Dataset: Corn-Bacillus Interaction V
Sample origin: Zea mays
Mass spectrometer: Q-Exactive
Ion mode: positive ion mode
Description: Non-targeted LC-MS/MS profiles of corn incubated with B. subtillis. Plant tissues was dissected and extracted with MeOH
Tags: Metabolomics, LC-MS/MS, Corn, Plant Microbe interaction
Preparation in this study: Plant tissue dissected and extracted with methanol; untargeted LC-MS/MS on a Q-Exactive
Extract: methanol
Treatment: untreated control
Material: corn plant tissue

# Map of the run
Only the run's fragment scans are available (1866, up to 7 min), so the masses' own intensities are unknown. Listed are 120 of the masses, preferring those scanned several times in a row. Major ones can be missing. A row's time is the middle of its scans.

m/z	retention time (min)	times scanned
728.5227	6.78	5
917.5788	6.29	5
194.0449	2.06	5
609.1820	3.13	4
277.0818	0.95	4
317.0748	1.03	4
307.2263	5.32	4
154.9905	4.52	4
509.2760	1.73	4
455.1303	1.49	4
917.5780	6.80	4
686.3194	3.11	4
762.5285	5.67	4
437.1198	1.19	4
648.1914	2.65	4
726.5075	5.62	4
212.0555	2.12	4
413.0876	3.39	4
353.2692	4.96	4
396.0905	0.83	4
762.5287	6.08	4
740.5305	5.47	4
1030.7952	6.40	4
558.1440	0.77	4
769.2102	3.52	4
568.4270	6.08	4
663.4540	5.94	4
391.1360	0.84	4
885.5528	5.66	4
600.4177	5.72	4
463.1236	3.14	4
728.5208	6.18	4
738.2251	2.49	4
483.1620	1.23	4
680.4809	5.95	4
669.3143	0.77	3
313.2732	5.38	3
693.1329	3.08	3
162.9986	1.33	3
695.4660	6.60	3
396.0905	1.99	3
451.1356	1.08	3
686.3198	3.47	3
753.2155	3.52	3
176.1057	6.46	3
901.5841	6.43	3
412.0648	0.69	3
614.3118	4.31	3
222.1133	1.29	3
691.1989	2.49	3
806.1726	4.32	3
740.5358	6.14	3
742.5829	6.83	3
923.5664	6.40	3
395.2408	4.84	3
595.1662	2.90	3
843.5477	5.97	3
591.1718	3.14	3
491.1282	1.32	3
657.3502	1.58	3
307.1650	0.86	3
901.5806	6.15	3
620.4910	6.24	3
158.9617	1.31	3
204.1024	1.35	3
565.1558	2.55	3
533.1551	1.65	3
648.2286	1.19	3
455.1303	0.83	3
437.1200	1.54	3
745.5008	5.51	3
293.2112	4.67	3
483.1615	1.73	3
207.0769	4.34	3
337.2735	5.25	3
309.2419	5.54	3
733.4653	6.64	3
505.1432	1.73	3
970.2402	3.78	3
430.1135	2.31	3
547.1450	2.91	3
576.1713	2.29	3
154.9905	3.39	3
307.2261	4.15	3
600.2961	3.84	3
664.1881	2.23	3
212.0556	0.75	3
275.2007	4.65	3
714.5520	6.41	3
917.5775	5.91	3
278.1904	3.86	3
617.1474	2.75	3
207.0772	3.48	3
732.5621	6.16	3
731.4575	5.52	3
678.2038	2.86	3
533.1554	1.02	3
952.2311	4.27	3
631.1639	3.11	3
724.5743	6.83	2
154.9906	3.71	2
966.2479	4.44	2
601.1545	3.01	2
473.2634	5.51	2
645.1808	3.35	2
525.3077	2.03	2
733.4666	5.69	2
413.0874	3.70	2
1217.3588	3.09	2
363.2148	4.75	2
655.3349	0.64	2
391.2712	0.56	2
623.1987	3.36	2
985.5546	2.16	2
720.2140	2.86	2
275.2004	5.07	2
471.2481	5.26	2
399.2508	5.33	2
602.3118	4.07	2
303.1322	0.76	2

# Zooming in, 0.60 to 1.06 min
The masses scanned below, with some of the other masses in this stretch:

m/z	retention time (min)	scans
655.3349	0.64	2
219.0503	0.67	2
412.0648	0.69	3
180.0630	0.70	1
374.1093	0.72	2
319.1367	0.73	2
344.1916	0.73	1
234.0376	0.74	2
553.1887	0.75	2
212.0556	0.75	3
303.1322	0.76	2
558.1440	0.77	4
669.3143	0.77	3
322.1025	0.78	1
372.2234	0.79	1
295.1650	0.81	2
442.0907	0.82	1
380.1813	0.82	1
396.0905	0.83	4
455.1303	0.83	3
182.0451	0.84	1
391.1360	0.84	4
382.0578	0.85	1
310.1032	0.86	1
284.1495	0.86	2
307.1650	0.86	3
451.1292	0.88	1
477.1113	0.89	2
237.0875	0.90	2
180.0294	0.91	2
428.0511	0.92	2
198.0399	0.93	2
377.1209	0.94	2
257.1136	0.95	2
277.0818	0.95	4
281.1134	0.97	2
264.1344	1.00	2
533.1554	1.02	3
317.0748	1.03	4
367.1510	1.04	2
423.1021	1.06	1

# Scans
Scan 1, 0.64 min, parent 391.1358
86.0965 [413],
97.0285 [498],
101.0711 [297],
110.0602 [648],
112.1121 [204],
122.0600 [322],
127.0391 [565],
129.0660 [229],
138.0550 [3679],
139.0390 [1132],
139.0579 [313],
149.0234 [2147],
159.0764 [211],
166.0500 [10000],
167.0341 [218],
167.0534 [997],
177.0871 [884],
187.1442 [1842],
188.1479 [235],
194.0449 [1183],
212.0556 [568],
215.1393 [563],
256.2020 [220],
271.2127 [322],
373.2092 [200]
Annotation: Tentatively DIMBOA + O-Hex, COc1ccc2c(c1)OC(OC1OC(CO)C(O)C(O)C1O)C(=O)N2O or a related isomer (C15H19NO10, [M+NH4]+). Estimated probability 0.69.
Fragment ions:
- m/z 86.0965 C5H12N+
- m/z 97.0285 C5H5O2+
- m/z 110.0602 C6H8NO+
- m/z 127.0391 C6H7O3+
- m/z 138.0550 C7H8NO2+
- m/z 139.0390 C7H7O3+
- m/z 149.0234 C8H5O3+
- m/z 166.0500 C8H8NO3+
- m/z 177.0871 C6H13N2O4+
- m/z 187.1442 C9H19N2O2+
- m/z 194.0449 C9H8NO4+
- m/z 212.0556 C9H10NO5+
- m/z 215.1393 C10H19N2O3+

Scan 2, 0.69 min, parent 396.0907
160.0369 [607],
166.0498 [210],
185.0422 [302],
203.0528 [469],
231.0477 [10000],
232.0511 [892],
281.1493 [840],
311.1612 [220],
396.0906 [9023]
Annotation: Appears at about the same time as scan 1, and the two masses fit one molecule, C15H19NO10, as [M+NH4]+ there and [M+Na]+ here. [M+Na]+ of C15H19NO10; probably DIMBOA + O-Hex, COc1ccc2c(c1)OC(OC1OC(CO)C(O)C(O)C1O)C(=O)N2O or a near isomer. This scan alone may not settle the call. Estimated probability 0.77.
Fragment ions:
- m/z 160.0369 C7H7NNaO2+
- m/z 203.0528 C6H12NaO6+
- m/z 231.0477 C7H12NaO7+
- m/z 396.0906 C15H19NNaO10+ precursor

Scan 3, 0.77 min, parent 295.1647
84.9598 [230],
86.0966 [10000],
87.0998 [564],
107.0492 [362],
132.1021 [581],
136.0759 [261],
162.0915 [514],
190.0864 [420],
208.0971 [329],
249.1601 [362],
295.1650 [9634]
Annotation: Ion formula probably C15H23N2O4+. Estimated probability 0.64.
Fragment ions:
- m/z 86.0966 C5H12N+
- m/z 132.1021 C6H14NO2+
- m/z 162.0915 C10H12NO+
- m/z 190.0864 C11H12NO2+
- m/z 295.1650 C15H23N2O4+ precursor
Possible structures for C15H22N2O4 [M+H]+ (probability):
- H-Leu-Tyr-OH, CC(C)CC(N)C(=O)NC(Cc1ccc(O)cc1)C(=O)O 15%
- Ile-Tyr, CCC(C)C(N)C(=O)NC(Cc1ccc(O)cc1)C(=O)O 5%
- other 80%

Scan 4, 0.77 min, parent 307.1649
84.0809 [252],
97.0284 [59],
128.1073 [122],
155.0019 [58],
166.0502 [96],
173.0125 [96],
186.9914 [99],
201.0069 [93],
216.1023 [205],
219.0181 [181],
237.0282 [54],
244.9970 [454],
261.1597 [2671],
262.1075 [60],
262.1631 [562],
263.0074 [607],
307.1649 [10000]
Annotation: Reads as calcium adduct ion (CaC10H27N4O4+). Estimated probability 0.60.

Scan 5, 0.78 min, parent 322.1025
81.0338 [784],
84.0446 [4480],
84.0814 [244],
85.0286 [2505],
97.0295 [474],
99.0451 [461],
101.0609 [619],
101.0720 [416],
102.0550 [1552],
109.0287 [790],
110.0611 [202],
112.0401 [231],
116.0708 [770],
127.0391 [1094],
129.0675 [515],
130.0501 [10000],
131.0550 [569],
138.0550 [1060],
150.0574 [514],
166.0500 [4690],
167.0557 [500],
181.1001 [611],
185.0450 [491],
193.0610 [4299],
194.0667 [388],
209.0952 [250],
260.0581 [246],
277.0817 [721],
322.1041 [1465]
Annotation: Composition C14H16N3O6+; not identified further. Estimated probability 1.00.
Fragment ions:
- m/z 81.0338 C5H5O+
- m/z 84.0446 C4H6NO+
- m/z 85.0286 C4H5O2+
- m/z 97.0295 C5H5O2+
- m/z 102.0550 C4H8NO2+
- m/z 109.0287 C6H5O2+
- m/z 116.0708 C5H10NO2+
- m/z 127.0391 C6H7O3+
- m/z 130.0501 C5H8NO3+
- m/z 138.0550 C7H8NO2+
- m/z 166.0500 C8H8NO3+
- m/z 185.0450 C8H9O5+
- m/z 193.0610 C9H9N2O3+
- m/z 277.0817 C13H13N2O5+
- m/z 322.1041 C14H16N3O6+ precursor

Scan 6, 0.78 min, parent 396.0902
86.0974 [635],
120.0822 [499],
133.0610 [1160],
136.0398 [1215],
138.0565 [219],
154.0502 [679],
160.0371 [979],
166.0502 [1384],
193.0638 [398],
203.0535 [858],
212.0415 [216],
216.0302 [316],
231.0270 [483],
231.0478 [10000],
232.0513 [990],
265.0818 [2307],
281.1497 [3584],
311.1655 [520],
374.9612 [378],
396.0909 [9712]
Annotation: Comes out with scan 1, and the two masses fit one molecule, C15H19NO10, as [M+NH4]+ there and [M+Na]+ here. Tentatively DIMBOA + O-Hex, COc1ccc2c(c1)OC(OC1OC(CO)C(O)C(O)C1O)C(=O)N2O or a related isomer (C15H19NO10, [M+Na]+). Estimated probability 0.63. Likely class: Organooxygen compounds. This scan alone may not settle the call.
Fragment ions:
- m/z 86.0974 C5H12N+
- m/z 136.0398 C7H6NO2+
- m/z 154.0502 C7H8NO3+
- m/z 160.0371 C7H7NNaO2+
- m/z 166.0502 C8H8NO3+
- m/z 203.0535 C6H12NaO6+
- m/z 231.0270 C10H8NaO5+
- m/z 231.0478 C7H12NaO7+
- m/z 396.0909 C15H19NNaO10+ precursor

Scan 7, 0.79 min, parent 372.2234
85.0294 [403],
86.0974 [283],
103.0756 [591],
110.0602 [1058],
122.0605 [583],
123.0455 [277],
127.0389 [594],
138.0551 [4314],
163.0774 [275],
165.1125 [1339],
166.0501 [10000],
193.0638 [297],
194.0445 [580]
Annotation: Fragments with one fitting formula: 138.0551 C7H8NO2+, 122.0605 C7H8NO+, 110.0602 C6H8NO+, 103.0756 C5H11O2+.

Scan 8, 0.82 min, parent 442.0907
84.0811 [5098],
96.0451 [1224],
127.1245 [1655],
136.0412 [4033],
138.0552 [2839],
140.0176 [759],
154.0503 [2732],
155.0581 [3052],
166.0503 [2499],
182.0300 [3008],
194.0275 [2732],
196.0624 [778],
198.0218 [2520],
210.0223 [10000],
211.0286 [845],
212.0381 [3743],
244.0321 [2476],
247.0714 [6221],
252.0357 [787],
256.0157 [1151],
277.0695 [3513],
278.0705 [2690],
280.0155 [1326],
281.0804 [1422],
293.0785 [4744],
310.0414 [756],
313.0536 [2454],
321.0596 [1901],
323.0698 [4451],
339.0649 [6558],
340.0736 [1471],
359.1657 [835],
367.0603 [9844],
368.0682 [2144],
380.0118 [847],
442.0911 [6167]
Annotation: Ranked ion formulas (unconfirmed): C17H20N3O9S+ 0.18. Mass differences fit C2H5NO2 to 367.0603. Fragments with one fitting formula: 154.0503 C7H8NO3+, 138.0552 C7H8NO2+, 96.0451 C5H6NO+, 84.0811 C5H10N+.

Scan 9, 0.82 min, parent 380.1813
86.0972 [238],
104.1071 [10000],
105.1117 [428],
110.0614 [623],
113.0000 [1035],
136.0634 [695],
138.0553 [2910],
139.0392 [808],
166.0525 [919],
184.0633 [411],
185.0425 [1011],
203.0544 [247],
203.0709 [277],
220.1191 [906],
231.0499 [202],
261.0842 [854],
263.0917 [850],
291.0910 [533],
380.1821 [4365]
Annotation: Fragments with one fitting formula: 139.0392 C7H7O3+, 138.0553 C7H8NO2+, 104.1071 C5H14NO+.

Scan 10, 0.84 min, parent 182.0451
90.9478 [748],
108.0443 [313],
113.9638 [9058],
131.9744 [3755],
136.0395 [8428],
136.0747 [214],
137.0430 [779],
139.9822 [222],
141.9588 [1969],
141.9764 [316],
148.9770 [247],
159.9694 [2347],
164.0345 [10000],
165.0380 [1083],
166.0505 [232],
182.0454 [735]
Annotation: [M+H]+ of C8H7NO4; probably DIBOA, O=C1C(O)Oc2ccccc2N1O or a near isomer. Estimated probability 0.75.
Fragment ions:
- m/z 136.0395 C7H6NO2+
- m/z 164.0345 C8H6NO3+
- m/z 182.0454 C8H8NO4+ precursor
Possible structures for C8H7NO4 [M+H]+ (probability):
- DIBOA, O=C1C(O)Oc2ccccc2N1O 46%
- O=C1Nc2ccc(O)cc2OC1O 4%
- other 50%

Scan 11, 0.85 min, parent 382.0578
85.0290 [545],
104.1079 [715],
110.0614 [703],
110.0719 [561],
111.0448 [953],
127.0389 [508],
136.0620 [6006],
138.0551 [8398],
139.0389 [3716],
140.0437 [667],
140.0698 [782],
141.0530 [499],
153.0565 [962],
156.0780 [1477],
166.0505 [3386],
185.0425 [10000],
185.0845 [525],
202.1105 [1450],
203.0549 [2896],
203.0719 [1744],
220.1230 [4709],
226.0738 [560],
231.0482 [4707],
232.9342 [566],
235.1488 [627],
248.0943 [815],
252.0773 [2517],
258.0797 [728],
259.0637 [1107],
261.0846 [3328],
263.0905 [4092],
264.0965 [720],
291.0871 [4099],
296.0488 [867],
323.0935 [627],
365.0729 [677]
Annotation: Fragments with one fitting formula: 138.0551 C7H8NO2+, 111.0448 C6H7O2+, 85.0290 C4H5O2+.

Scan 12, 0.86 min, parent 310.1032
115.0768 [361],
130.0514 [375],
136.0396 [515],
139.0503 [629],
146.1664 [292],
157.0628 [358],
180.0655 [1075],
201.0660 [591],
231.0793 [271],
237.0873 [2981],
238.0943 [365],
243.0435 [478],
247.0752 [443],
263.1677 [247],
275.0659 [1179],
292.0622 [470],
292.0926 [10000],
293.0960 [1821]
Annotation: C13H16N3O6+ fits the precursor's mass; [M+H]+ of C13H15N3O6. Structure not assigned.
Fragment ions:
- m/z 136.0396 C7H6NO2+
- m/z 139.0503 C6H7N2O2+
- m/z 180.0655 C9H10NO3+
- m/z 201.0660 C11H9N2O2+
- m/z 237.0873 C11H13N2O4+
- m/z 275.0659 C13H11N2O5+
- m/z 292.0926 C13H14N3O5+

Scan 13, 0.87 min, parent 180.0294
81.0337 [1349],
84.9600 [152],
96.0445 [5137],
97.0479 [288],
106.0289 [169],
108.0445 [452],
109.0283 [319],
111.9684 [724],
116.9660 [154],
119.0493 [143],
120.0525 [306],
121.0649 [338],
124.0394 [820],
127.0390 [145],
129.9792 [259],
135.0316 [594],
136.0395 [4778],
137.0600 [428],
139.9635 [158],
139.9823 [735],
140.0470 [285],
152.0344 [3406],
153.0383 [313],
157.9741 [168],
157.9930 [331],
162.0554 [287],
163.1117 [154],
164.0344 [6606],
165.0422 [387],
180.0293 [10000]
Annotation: Composition C8H6NO4+; not identified further. Estimated probability 0.98.
Fragment ions:
- m/z 81.0337 C5H5O+
- m/z 96.0445 C5H6NO+
- m/z 108.0445 C6H6NO+
- m/z 109.0283 C6H5O2+
- m/z 124.0394 C6H6NO2+
- m/z 136.0395 C7H6NO2+
- m/z 152.0344 C7H6NO3+
- m/z 180.0293 C8H6NO4+ precursor
Possible structures (probability):
- 7-hydroxy-4H-1,4-benzoxazine-2,3-dione, O=c1[nH]c2ccc(O)cc2oc1=O as [M+H]+ 9%
- TRIBOA, O=C1C(O)Oc2cc(O)ccc2N1O as [M+H-H2O]+ 6%
- other 85%

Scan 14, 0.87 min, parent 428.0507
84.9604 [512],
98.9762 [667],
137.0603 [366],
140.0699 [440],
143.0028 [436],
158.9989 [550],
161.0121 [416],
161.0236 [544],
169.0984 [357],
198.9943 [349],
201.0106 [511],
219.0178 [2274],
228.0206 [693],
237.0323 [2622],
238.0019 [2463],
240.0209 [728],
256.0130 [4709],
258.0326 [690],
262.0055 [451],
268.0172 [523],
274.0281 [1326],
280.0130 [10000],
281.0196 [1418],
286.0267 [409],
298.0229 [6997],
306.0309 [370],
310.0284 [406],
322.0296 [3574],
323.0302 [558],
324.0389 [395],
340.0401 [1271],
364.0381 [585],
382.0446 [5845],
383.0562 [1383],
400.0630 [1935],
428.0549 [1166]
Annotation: Likely metal adduct ion. Estimated probability 0.63.

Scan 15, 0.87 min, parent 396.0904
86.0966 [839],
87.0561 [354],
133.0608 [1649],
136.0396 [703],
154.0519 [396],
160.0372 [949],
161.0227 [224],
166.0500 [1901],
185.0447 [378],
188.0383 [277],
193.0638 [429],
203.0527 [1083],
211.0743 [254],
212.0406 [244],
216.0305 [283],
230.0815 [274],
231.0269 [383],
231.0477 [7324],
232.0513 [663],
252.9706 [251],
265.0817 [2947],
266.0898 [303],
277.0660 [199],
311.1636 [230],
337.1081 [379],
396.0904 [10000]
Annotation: This mass peaks at the same time as that of scan 1, and the two masses fit one molecule, C15H19NO10, as [M+NH4]+ there and [M+Na]+ here. Tentatively DIMBOA + O-Hex, COc1ccc2c(c1)OC(OC1OC(CO)C(O)C(O)C1O)C(=O)N2O or a related isomer (C15H19NO10, [M+Na]+). This scan alone may not settle the call. Estimated probability 0.63.
Fragment ions:
- m/z 86.0966 C5H12N+
- m/z 136.0396 C7H6NO2+
- m/z 160.0372 C7H7NNaO2+
- m/z 166.0500 C8H8NO3+
- m/z 185.0447 C8H9O5+
- m/z 203.0527 C6H12NaO6+
- m/z 231.0269 C10H8NaO5+
- m/z 231.0477 C7H12NaO7+
- m/z 396.0904 C15H19NNaO10+ precursor

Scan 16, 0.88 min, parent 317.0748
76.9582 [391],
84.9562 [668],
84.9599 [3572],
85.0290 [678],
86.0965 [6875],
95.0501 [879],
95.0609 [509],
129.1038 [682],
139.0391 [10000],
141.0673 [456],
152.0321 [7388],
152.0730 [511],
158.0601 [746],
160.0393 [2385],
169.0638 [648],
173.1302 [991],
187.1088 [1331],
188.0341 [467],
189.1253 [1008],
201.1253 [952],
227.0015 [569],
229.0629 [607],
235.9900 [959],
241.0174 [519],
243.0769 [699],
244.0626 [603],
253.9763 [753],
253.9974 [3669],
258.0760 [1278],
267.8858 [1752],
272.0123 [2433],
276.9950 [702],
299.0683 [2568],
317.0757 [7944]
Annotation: Fragments with one fitting formula: 139.0391 C7H7O3+, 95.0609 C5H7N2+, 86.0965 C5H12N+, 85.0290 C4H5O2+.

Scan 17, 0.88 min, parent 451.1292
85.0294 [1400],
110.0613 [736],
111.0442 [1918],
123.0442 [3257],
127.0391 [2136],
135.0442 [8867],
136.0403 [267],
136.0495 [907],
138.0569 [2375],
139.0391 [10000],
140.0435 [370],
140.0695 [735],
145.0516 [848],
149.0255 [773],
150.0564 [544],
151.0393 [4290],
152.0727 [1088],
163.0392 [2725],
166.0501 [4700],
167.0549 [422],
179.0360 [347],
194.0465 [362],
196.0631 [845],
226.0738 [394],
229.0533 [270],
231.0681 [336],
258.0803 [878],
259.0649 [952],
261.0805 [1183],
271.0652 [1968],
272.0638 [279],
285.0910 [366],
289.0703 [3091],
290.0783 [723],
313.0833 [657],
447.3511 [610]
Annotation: Ranked ion formulas (unconfirmed): C19H23N4O7S+ 0.20. Mass differences fit C6H12O6 to 271.0652. Fragments with one fitting formula: 139.0391 C7H7O3+, 127.0391 C6H7O3+, 123.0442 C7H7O2+, 111.0442 C6H7O2+.

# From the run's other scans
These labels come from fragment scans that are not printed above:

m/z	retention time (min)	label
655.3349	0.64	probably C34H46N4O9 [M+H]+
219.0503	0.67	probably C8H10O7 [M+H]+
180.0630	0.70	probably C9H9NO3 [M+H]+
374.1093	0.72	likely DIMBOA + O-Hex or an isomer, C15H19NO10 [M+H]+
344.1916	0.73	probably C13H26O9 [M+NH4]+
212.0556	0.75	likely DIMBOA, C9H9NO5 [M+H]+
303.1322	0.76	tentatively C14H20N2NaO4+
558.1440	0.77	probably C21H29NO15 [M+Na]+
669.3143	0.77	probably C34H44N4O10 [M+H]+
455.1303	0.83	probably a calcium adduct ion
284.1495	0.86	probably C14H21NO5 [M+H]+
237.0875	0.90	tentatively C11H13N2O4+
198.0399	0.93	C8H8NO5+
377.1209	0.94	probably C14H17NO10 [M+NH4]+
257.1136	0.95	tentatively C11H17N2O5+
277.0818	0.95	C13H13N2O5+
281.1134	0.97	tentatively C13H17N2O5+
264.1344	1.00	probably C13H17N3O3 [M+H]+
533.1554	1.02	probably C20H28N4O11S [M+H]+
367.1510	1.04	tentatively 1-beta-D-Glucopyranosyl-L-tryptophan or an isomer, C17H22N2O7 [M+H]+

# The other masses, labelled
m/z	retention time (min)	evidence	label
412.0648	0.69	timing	probably [M+K]+ of the molecule that gives 374.1093 (likely DIMBOA + O-Hex or an isomer)
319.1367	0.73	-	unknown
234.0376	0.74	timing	probably [M+Na]+ of the molecule that gives 212.0556 (likely DIMBOA)
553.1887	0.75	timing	probably [M+NH4]+ of the molecule that gives 558.1440 (C21H29NO15)
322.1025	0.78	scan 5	C14H16N3O6+
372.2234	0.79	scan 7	unknown
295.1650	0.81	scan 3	tentatively C15H23N2O4+
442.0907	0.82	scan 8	unknown
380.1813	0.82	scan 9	unknown
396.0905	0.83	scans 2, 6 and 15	likely DIMBOA + O-Hex or an isomer, C15H19NO10 [M+Na]+
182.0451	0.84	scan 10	likely DIBOA or an isomer, C8H7NO4 [M+H]+
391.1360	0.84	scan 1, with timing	probably [M+NH4]+ of the molecule that gives 396.0905 (likely DIMBOA + O-Hex or an isomer)
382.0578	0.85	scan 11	unknown
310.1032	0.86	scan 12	probably C13H15N3O6 [M+H]+
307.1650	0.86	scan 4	probably a calcium adduct ion
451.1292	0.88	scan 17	unknown
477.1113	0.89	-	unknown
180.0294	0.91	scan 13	C8H6NO4+
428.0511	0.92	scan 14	probably a metal adduct ion
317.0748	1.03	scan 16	unknown
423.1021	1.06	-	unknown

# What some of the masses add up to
- At 0.72 min, 2 masses probably come from one molecule, likely DIMBOA + O-Hex or an isomer (C15H19NO10): 374.1093 [M+H]+ and 412.0648 [M+K]+.
- At 0.75 min, 2 masses probably come from one molecule, likely DIMBOA (C9H9NO5): 212.0556 [M+H]+ and 234.0376 [M+Na]+.
- At 0.77 min, 2 masses probably come from one molecule, C21H29NO15: 558.1440 [M+Na]+ and 553.1887 [M+NH4]+.
- At 0.83 min, 2 masses probably come from one molecule, likely DIMBOA + O-Hex or an isomer (C15H19NO10): 396.0905 [M+Na]+ and 391.1360 [M+NH4]+.